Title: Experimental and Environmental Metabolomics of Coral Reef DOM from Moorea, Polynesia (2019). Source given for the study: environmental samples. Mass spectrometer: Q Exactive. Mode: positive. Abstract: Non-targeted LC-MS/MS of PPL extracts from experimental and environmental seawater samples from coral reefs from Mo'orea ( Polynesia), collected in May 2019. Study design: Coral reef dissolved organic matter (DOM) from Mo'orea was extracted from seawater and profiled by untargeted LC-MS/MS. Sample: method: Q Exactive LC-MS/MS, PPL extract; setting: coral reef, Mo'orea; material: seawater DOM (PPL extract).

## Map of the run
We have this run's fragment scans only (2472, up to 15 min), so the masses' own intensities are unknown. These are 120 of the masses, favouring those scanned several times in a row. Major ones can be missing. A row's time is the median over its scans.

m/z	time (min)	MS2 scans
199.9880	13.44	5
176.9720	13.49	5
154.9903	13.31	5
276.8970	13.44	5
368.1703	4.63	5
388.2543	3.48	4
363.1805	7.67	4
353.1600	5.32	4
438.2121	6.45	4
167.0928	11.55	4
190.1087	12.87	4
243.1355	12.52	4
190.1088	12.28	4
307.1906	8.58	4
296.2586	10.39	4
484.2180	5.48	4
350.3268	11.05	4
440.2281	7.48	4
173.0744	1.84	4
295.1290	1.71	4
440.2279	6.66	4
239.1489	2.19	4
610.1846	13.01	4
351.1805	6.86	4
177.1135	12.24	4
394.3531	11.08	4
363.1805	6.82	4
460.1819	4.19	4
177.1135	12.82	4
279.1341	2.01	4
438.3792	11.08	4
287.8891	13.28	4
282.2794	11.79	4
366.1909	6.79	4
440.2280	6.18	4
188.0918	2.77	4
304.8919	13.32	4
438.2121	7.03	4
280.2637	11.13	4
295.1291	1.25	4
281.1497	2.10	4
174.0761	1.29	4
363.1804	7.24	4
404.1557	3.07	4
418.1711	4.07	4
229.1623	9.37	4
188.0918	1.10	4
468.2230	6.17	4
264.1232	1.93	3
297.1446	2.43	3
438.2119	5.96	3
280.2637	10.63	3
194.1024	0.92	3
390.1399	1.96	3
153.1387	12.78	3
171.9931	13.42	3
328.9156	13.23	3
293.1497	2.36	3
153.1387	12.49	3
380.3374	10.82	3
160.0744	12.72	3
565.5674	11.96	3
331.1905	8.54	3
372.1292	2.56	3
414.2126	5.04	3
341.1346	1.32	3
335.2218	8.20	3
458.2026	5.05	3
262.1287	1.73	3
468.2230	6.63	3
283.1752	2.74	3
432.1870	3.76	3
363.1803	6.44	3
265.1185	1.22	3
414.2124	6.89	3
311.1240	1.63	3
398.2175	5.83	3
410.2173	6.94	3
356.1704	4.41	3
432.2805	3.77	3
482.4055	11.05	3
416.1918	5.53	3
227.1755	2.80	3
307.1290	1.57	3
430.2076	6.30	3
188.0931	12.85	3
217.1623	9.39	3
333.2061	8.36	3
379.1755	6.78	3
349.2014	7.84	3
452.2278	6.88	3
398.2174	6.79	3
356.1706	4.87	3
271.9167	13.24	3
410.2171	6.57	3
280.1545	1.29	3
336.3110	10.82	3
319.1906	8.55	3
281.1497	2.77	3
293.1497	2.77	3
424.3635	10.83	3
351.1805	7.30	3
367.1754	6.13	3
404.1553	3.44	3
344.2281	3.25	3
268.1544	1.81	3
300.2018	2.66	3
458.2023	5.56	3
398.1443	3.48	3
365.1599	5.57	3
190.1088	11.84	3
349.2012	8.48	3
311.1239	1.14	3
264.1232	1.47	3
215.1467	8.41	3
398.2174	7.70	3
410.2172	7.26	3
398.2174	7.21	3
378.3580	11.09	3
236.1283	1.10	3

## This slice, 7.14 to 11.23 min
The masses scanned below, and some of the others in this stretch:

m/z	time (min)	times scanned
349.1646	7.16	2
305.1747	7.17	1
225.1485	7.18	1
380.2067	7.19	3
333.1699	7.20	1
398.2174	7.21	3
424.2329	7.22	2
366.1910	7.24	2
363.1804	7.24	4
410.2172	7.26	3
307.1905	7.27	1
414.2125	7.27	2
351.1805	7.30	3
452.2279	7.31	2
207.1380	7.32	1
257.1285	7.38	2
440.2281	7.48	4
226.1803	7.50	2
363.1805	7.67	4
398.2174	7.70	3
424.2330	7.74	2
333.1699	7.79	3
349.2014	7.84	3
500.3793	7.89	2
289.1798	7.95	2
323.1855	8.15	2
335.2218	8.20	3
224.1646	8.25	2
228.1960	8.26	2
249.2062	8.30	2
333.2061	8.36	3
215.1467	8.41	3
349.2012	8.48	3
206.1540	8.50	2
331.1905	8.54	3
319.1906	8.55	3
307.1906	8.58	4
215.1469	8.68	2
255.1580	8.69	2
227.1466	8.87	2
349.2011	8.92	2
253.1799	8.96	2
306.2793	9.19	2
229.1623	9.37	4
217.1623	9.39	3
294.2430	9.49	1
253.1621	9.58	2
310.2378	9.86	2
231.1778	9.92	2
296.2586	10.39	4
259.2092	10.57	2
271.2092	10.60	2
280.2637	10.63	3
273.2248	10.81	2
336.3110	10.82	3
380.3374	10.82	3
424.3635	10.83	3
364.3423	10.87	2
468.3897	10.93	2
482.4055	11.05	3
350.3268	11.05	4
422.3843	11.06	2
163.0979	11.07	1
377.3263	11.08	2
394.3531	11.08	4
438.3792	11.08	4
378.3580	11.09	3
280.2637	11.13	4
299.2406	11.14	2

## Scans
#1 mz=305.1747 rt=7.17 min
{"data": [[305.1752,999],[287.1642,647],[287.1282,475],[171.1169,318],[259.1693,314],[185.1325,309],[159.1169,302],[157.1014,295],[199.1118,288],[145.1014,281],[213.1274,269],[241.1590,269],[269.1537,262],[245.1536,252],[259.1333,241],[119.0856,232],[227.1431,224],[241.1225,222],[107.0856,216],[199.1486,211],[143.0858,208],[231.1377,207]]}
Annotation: Peaks explained: 287.1642 C18H23O3+, 171.1169 C13H15+. The ion is C18H25O4+. Estimated probability 1.00.

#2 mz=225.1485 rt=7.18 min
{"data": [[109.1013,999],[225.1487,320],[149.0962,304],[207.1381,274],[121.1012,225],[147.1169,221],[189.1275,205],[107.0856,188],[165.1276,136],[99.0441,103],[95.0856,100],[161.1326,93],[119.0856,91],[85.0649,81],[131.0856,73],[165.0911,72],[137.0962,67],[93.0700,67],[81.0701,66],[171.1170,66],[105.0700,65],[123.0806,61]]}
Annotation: Fragment formulas: 207.1381 C13H19O2+, 189.1275 C13H17O+, 149.0962 C10H13O+, 147.1169 C11H15+, 121.1012 C9H13+, 109.1013 C8H13+. Likely formula C13H20O3 ([M+H]+, ion C13H21O3+). Estimated probability 0.90.

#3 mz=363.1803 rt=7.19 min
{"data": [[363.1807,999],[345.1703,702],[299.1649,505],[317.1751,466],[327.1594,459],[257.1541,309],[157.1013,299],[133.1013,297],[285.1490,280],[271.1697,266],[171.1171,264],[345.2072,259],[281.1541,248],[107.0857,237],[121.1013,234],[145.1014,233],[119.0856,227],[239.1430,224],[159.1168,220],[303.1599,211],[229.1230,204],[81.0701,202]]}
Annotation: The ion is C20H27O6+. Estimated probability 1.00.

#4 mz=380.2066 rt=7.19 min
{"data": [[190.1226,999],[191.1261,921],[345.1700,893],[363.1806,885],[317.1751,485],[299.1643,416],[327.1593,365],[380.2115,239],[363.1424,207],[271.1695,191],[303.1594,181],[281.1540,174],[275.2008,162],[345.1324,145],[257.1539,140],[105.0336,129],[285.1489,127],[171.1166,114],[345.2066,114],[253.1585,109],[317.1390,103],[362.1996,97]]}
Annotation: The ion is C20H30NO6+. Estimated probability 0.99.

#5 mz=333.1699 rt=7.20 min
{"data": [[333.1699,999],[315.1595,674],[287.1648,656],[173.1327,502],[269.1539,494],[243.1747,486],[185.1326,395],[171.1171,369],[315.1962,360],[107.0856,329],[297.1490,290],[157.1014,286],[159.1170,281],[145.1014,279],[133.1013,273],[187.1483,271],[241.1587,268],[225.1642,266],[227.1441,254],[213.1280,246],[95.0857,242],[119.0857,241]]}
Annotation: The ion is C19H25O5+. Estimated probability 1.00.

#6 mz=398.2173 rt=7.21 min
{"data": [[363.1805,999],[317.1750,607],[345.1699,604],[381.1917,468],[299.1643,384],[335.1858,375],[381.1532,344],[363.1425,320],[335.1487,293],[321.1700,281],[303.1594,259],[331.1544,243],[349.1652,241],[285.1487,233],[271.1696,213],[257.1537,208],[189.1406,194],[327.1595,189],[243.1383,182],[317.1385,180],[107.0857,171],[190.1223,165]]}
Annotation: Peaks explained: 381.1917 C20H29O7+, 363.1805 C20H27O6+, 345.1699 C20H25O5+, 335.1858 C19H27O5+, 317.1750 C19H25O4+, 299.1643 C19H23O3+. Likely formula C20H28O7 ([M+NH4]+, ion C20H32NO7+). Estimated probability 0.96.

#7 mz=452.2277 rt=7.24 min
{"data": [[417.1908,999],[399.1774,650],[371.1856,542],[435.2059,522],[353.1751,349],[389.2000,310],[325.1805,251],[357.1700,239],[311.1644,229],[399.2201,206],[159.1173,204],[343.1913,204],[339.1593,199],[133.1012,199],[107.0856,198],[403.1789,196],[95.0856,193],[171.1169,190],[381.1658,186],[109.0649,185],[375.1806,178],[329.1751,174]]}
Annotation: Likely formula C23H30O8 ([M+NH4]+, ion C23H34NO8+). Estimated probability 0.99.

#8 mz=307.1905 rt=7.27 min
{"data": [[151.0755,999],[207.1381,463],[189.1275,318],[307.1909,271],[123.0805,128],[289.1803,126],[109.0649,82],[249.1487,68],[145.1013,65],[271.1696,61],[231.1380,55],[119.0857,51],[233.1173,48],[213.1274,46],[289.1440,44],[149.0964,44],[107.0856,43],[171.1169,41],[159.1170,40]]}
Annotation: Fragment formulas: 207.1381 C13H19O2+, 151.0755 C9H11O2+. The ion is C18H27O4+. Estimated probability 1.00.

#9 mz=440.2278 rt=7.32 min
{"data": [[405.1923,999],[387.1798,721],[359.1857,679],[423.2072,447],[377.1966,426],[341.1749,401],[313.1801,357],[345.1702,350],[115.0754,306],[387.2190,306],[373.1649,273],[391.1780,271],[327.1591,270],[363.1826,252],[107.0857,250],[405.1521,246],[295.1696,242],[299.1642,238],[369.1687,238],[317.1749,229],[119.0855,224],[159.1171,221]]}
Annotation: Fragment formulas: 405.1923 C22H29O7+, 387.1798 C22H27O6+, 377.1966 C21H29O6+, 359.1857 C21H27O5+. Likely formula C22H30O8 ([M+NH4]+, ion C22H34NO8+). Estimated probability 0.95.

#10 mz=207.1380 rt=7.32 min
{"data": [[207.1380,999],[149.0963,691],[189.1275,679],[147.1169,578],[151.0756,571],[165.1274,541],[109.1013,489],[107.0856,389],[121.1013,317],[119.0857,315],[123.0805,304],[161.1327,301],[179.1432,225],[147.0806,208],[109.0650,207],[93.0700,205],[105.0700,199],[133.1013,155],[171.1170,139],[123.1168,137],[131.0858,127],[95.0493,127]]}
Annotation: The ion is C13H19O2+. Estimated probability 1.00.

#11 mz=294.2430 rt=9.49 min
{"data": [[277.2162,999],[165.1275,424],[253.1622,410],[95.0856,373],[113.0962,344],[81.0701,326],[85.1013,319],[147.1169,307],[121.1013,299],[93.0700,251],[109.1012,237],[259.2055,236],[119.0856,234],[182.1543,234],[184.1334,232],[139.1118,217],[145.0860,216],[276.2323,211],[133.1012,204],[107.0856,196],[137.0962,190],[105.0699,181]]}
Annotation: Peaks explained: 277.2162 C18H29O2+, 165.1275 C11H17O+. The ion is C18H32NO2+. Estimated probability 1.00.

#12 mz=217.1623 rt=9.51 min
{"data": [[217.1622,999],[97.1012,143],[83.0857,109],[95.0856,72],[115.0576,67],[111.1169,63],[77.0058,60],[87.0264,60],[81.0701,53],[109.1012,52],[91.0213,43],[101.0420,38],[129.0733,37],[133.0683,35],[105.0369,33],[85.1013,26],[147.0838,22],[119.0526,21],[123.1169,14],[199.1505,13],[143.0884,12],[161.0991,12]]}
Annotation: Likely formula C12H24OS ([M+H]+, ion C12H25OS+). Estimated probability 0.98.

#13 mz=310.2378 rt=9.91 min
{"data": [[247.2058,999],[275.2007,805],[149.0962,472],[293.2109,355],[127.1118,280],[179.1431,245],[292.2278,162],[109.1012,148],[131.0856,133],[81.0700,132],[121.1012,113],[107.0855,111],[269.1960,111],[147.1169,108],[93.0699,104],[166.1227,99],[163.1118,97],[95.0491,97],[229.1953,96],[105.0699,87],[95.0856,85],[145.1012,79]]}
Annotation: The ion is C18H32NO3+. Estimated probability 1.00.

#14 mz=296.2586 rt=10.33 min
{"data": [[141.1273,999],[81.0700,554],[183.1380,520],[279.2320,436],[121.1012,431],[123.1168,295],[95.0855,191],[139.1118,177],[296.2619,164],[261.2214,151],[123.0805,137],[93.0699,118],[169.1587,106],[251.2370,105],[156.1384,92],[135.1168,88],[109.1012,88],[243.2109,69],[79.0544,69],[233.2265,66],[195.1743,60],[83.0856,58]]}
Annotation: The ion is C18H34NO2+. Estimated probability 1.00.

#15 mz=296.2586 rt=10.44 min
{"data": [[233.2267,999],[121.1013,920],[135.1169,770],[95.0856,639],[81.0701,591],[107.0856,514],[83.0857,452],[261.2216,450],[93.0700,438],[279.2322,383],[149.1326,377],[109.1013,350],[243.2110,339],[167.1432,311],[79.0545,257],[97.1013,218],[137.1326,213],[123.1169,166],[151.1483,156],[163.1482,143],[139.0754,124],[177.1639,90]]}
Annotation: Fragments: 233.2267 C17H29+, 121.1013 C9H13+. The ion is C18H34NO2+. Estimated probability 0.98.

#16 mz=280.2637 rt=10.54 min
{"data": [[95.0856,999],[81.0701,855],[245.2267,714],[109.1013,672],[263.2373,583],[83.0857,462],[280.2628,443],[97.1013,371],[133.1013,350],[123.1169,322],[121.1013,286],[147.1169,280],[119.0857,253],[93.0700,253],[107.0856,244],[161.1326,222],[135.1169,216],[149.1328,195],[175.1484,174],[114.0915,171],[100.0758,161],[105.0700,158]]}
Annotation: The ion is C18H34NO+. Estimated probability 0.99. Class: Fatty Acyls.

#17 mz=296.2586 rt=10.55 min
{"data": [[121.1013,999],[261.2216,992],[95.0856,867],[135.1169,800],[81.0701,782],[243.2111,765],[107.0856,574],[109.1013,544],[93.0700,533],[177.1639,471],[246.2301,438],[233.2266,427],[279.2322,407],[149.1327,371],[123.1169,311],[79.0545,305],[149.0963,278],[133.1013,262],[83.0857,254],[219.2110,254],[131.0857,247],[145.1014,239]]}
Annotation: Assigned ions: 261.2216 C18H29O+, 121.1013 C9H13+. The ion is C18H34NO2+. Estimated probability 1.00.

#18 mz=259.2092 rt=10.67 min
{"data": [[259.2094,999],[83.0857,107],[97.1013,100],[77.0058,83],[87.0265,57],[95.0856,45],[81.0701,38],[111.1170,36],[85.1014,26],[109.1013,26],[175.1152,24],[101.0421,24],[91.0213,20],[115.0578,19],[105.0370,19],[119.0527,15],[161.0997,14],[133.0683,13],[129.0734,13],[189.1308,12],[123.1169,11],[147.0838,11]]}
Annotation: The ion is C15H31OS+. Estimated probability 1.00.

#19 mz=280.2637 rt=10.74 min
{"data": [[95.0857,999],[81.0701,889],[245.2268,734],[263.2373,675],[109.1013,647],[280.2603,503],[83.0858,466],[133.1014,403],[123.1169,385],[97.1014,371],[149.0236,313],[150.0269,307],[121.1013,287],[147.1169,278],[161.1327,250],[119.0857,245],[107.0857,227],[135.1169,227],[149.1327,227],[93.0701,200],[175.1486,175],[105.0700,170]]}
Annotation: The ion is C18H34NO+. Estimated probability 0.99.

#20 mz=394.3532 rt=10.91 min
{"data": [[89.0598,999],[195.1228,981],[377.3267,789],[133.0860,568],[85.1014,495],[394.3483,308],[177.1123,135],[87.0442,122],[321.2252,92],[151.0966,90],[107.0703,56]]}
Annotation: Fragments: 377.3267 C21H45O5+, 195.1228 C8H19O5+, 151.0966 C6H15O4+, 107.0703 C4H11O3+, 87.0442 C4H7O2+, 85.1014 C6H13+. Likely formula C21H44O5 ([M+NH4]+, ion C21H48NO5+). Estimated probability 0.99. Class: Organooxygen compounds.
Candidates for C21H44O5 [M+NH4]+, with the chance of each:
  0.39 2-[2-[2-(2-tridecoxyethoxy)ethoxy]ethoxy]ethanol, CCCCCCCCCCCCCOCCOCCOCCOCCO
  0.11 2-[2-[2-[2-(11-methyldodecoxy)ethoxy]ethoxy]ethoxy]ethanol, CC(C)CCCCCCCCCCOCCOCCOCCOCCO
  0.03 CCCCCCCCCC(C)CCOCCOCCOCCOCCO (in silico)
  0.47 other

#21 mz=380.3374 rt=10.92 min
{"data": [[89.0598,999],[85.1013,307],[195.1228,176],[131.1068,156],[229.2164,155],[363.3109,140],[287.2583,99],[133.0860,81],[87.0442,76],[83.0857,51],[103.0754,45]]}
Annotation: [M+NH4]+ of C20H42O5: 3,6,9,12-Tetraoxatetracosan-1-ol, CCCCCCCCCCCCOCCOCCOCCOCCO, or an isomer much like it. Estimated probability 0.92. Class: Organooxygen compounds.
Candidates for C20H42O5 [M+NH4]+, with the chance of each:
  0.33 3,6,9,12-Tetraoxatetracosan-1-ol, CCCCCCCCCCCCOCCOCCOCCOCCO
  0.07 CCCCCCCCCCOCCOCCOCC(C)OCC(C)O (in silico)
  0.60 other

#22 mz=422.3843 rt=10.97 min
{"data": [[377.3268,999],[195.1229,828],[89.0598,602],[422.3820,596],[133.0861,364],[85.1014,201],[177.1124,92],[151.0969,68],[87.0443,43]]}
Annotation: Assigned product ions: 377.3268 C21H45O5+, 195.1229 C8H19O5+, 151.0969 C6H15O4+, 87.0443 C4H7O2+, 85.1014 C6H13+. Likely formula C23H48O5 ([M+NH4]+, ion C23H52NO5+). Estimated probability 0.98.
Candidates for C23H48O5 [M+NH4]+, with the chance of each:
  0.45 2-[2-[2-(2-pentadecoxyethoxy)ethoxy]ethoxy]ethanol, CCCCCCCCCCCCCCCOCCOCCOCCOCCO
  0.03 CCCCCCCCCCCC(C)CCOCCOCCOCCOCCO (in silico)
  0.52 other

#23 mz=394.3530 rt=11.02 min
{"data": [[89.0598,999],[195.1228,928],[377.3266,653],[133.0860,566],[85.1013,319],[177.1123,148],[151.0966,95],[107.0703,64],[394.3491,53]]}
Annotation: Fragment formulas: 377.3266 C21H45O5+, 195.1228 C8H19O5+, 151.0966 C6H15O4+, 85.1013 C6H13+. Likely formula C21H44O5 ([M+NH4]+, ion C21H48NO5+). Estimated probability 0.94.
Candidates for C21H44O5 [M+NH4]+, with the chance of each:
  0.13 2-[2-[2-(2-tridecoxyethoxy)ethoxy]ethoxy]ethanol, CCCCCCCCCCCCCOCCOCCOCCOCCO
  0.06 2-[2-[2-(2-tridecan-7-yloxyethoxy)ethoxy]ethoxy]ethanol, CCCCCCC(CCCCCC)OCCOCCOCCOCCO
  0.04 CCCCCCCCCCCC(C)OCCOCCOCCOCCO (in silico)
  0.77 other

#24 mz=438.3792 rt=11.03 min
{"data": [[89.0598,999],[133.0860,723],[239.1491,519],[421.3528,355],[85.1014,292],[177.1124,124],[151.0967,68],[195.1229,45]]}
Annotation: Likely formula C23H48O6 ([M+NH4]+, ion C23H52NO6+). Estimated probability 0.99. Class: Organooxygen compounds.

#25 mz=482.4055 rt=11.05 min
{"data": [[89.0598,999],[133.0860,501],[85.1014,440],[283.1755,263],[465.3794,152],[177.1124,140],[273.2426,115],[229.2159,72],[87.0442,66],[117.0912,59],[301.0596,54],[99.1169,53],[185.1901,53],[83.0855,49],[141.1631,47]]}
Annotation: Assigned ions: 283.1755 C12H27O7+, 85.1014 C6H13+. Likely formula C25H52O7 ([M+NH4]+, ion C25H56NO7+). Estimated probability 0.96. Class: Organooxygen compounds.

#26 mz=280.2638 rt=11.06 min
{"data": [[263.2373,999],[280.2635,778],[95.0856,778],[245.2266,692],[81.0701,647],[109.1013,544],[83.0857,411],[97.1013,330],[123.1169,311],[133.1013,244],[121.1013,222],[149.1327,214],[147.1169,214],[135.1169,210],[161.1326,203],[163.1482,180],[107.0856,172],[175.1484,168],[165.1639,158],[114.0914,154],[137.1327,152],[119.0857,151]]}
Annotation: Fragments: 263.2373 C18H31O+, 245.2266 C18H29+, 95.0856 C7H11+. The ion is C18H34NO+. Estimated probability 1.00. Class: Fatty Acyls.

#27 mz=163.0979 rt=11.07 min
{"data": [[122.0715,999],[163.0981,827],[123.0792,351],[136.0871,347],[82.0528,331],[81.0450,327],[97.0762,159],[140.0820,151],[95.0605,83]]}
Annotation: The ion is C8H11N4+. Estimated probability 1.00.

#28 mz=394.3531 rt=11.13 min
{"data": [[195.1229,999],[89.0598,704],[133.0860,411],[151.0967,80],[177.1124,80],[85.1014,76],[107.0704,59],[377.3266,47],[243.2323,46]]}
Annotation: Likely formula C21H44O5 ([M+NH4]+, ion C21H48NO5+). Estimated probability 0.98. Class: Organooxygen compounds.
Candidates for C21H44O5 [M+NH4]+, with the chance of each:
  0.13 2-[2-[2-(2-tridecoxyethoxy)ethoxy]ethoxy]ethanol, CCCCCCCCCCCCCOCCOCCOCCOCCO
  0.06 2-[2-[2-(2-tridecan-7-yloxyethoxy)ethoxy]ethoxy]ethanol, CCCCCCC(CCCCCC)OCCOCCOCCOCCO
  0.04 CCCCCCCCCCCC(C)OCCOCCOCCOCCO (in silico)
  0.77 other

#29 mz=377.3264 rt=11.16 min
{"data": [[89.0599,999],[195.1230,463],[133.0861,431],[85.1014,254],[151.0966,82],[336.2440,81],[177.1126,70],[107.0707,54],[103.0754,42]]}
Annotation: This mass peaks at the same time as that of scan 20, and the two masses fit one molecule, C21H44O5, as [M+NH4]+ there and [M+H]+ here. That would make the ion C21H45O5+.

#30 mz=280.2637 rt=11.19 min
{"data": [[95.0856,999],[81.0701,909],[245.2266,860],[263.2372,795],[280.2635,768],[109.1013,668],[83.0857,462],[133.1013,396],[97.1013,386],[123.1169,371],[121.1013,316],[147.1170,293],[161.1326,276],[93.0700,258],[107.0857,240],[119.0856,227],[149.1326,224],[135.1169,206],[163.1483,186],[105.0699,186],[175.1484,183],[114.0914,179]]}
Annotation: Peaks explained: 95.0856 C7H11+, 81.0701 C6H9+. The ion is C18H34NO+. Estimated probability 0.99. Class: Fatty Acyls.

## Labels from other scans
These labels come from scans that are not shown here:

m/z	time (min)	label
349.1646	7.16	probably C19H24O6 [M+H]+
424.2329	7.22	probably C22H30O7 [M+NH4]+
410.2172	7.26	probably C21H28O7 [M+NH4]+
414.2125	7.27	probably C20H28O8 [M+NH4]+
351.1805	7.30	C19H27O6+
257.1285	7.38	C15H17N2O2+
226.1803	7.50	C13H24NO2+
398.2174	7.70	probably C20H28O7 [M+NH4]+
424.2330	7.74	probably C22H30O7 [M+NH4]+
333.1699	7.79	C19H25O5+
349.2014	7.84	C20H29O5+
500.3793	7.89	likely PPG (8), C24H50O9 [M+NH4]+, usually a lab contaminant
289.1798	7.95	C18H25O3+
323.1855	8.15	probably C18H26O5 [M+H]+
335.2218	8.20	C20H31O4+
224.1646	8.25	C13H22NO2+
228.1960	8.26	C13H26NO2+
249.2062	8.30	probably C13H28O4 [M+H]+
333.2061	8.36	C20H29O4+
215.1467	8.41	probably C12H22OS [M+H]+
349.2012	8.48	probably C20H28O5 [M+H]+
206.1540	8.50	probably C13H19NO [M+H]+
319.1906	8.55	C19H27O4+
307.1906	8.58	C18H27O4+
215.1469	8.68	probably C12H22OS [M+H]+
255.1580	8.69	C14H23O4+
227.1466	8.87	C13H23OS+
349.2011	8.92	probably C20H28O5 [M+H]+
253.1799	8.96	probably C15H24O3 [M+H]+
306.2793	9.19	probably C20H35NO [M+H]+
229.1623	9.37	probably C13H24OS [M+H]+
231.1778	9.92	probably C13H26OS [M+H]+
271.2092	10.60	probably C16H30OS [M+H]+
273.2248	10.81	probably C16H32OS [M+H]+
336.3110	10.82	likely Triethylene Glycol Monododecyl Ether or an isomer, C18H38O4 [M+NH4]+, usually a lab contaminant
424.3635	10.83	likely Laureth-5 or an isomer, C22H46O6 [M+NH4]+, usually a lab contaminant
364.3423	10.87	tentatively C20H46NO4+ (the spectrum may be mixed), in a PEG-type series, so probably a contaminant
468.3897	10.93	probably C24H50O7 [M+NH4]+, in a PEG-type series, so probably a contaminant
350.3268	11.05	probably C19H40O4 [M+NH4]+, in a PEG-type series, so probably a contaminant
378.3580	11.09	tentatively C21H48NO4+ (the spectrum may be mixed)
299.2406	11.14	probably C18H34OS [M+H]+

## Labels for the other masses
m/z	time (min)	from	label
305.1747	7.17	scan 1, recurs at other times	C18H25O4+ (perhaps background, or a peak's tail)
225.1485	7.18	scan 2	probably C13H20O3 [M+H]+
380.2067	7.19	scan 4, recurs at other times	C20H30NO6+ (perhaps background, or a peak's tail)
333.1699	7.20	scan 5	C19H25O5+
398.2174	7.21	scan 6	probably C20H28O7 [M+NH4]+
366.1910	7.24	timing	probably [M+NH4]+ of the molecule that gives 349.1646 (C19H24O6)
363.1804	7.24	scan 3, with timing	probably [M+H-H2O]+ of the molecule that gives 398.2174 (C20H28O7)
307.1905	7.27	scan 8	C18H27O4+
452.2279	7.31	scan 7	probably C23H30O8 [M+NH4]+
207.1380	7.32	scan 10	C13H19O2+
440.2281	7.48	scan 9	probably C22H30O8 [M+NH4]+
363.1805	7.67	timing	probably [M+H-H2O]+ of the molecule that gives 398.2174 (C20H28O7)
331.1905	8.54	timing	probably [M+H-H2O]+ of the molecule that gives 349.2012 (C20H28O5)
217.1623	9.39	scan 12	probably C12H24OS [M+H]+
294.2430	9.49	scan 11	C18H32NO2+
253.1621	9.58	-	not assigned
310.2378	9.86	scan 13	C18H32NO3+
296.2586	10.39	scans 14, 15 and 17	C18H34NO2+
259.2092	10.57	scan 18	C15H31OS+
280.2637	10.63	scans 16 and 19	C18H34NO+
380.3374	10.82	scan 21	3,6,9,12-Tetraoxatetracosan-1-ol or an isomer, C20H42O5 [M+NH4]+, usually a lab contaminant
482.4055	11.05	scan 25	probably C25H52O7 [M+NH4]+, in a PEG-type series, so probably a contaminant
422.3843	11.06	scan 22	probably C23H48O5 [M+NH4]+
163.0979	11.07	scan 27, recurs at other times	C8H11N4+ (perhaps background, or a peak's tail)
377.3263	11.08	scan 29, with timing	probably [M+H]+ of the molecule that gives 394.3531 (C21H44O5), in a PEG-type series, so probably a contaminant
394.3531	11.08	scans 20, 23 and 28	probably C21H44O5 [M+NH4]+, in a PEG-type series, so probably a contaminant
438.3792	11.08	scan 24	probably C23H48O6 [M+NH4]+, in a PEG-type series, so probably a contaminant
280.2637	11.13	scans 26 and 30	C18H34NO+

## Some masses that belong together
- At 7.16 min, 2 masses probably come from one molecule, C19H24O6: 349.1646 [M+H]+ and 366.1910 [M+NH4]+.
- At 7.21 min, 2 masses probably come from one molecule, C20H28O7: 398.2174 [M+NH4]+ and 363.1804 [M+H-H2O]+.
- At 7.70 min, 2 masses probably come from one molecule, C20H28O7: 398.2174 [M+NH4]+ and 363.1805 [M+H-H2O]+.
- At 8.48 min, 2 masses probably come from one molecule, C20H28O5: 349.2012 [M+H]+ and 331.1905 [M+H-H2O]+.
- At 11.08 min, 2 masses probably come from one molecule, C21H44O5, in a PEG-type series, so probably a contaminant: 394.3531 [M+NH4]+ and 377.3263 [M+H]+.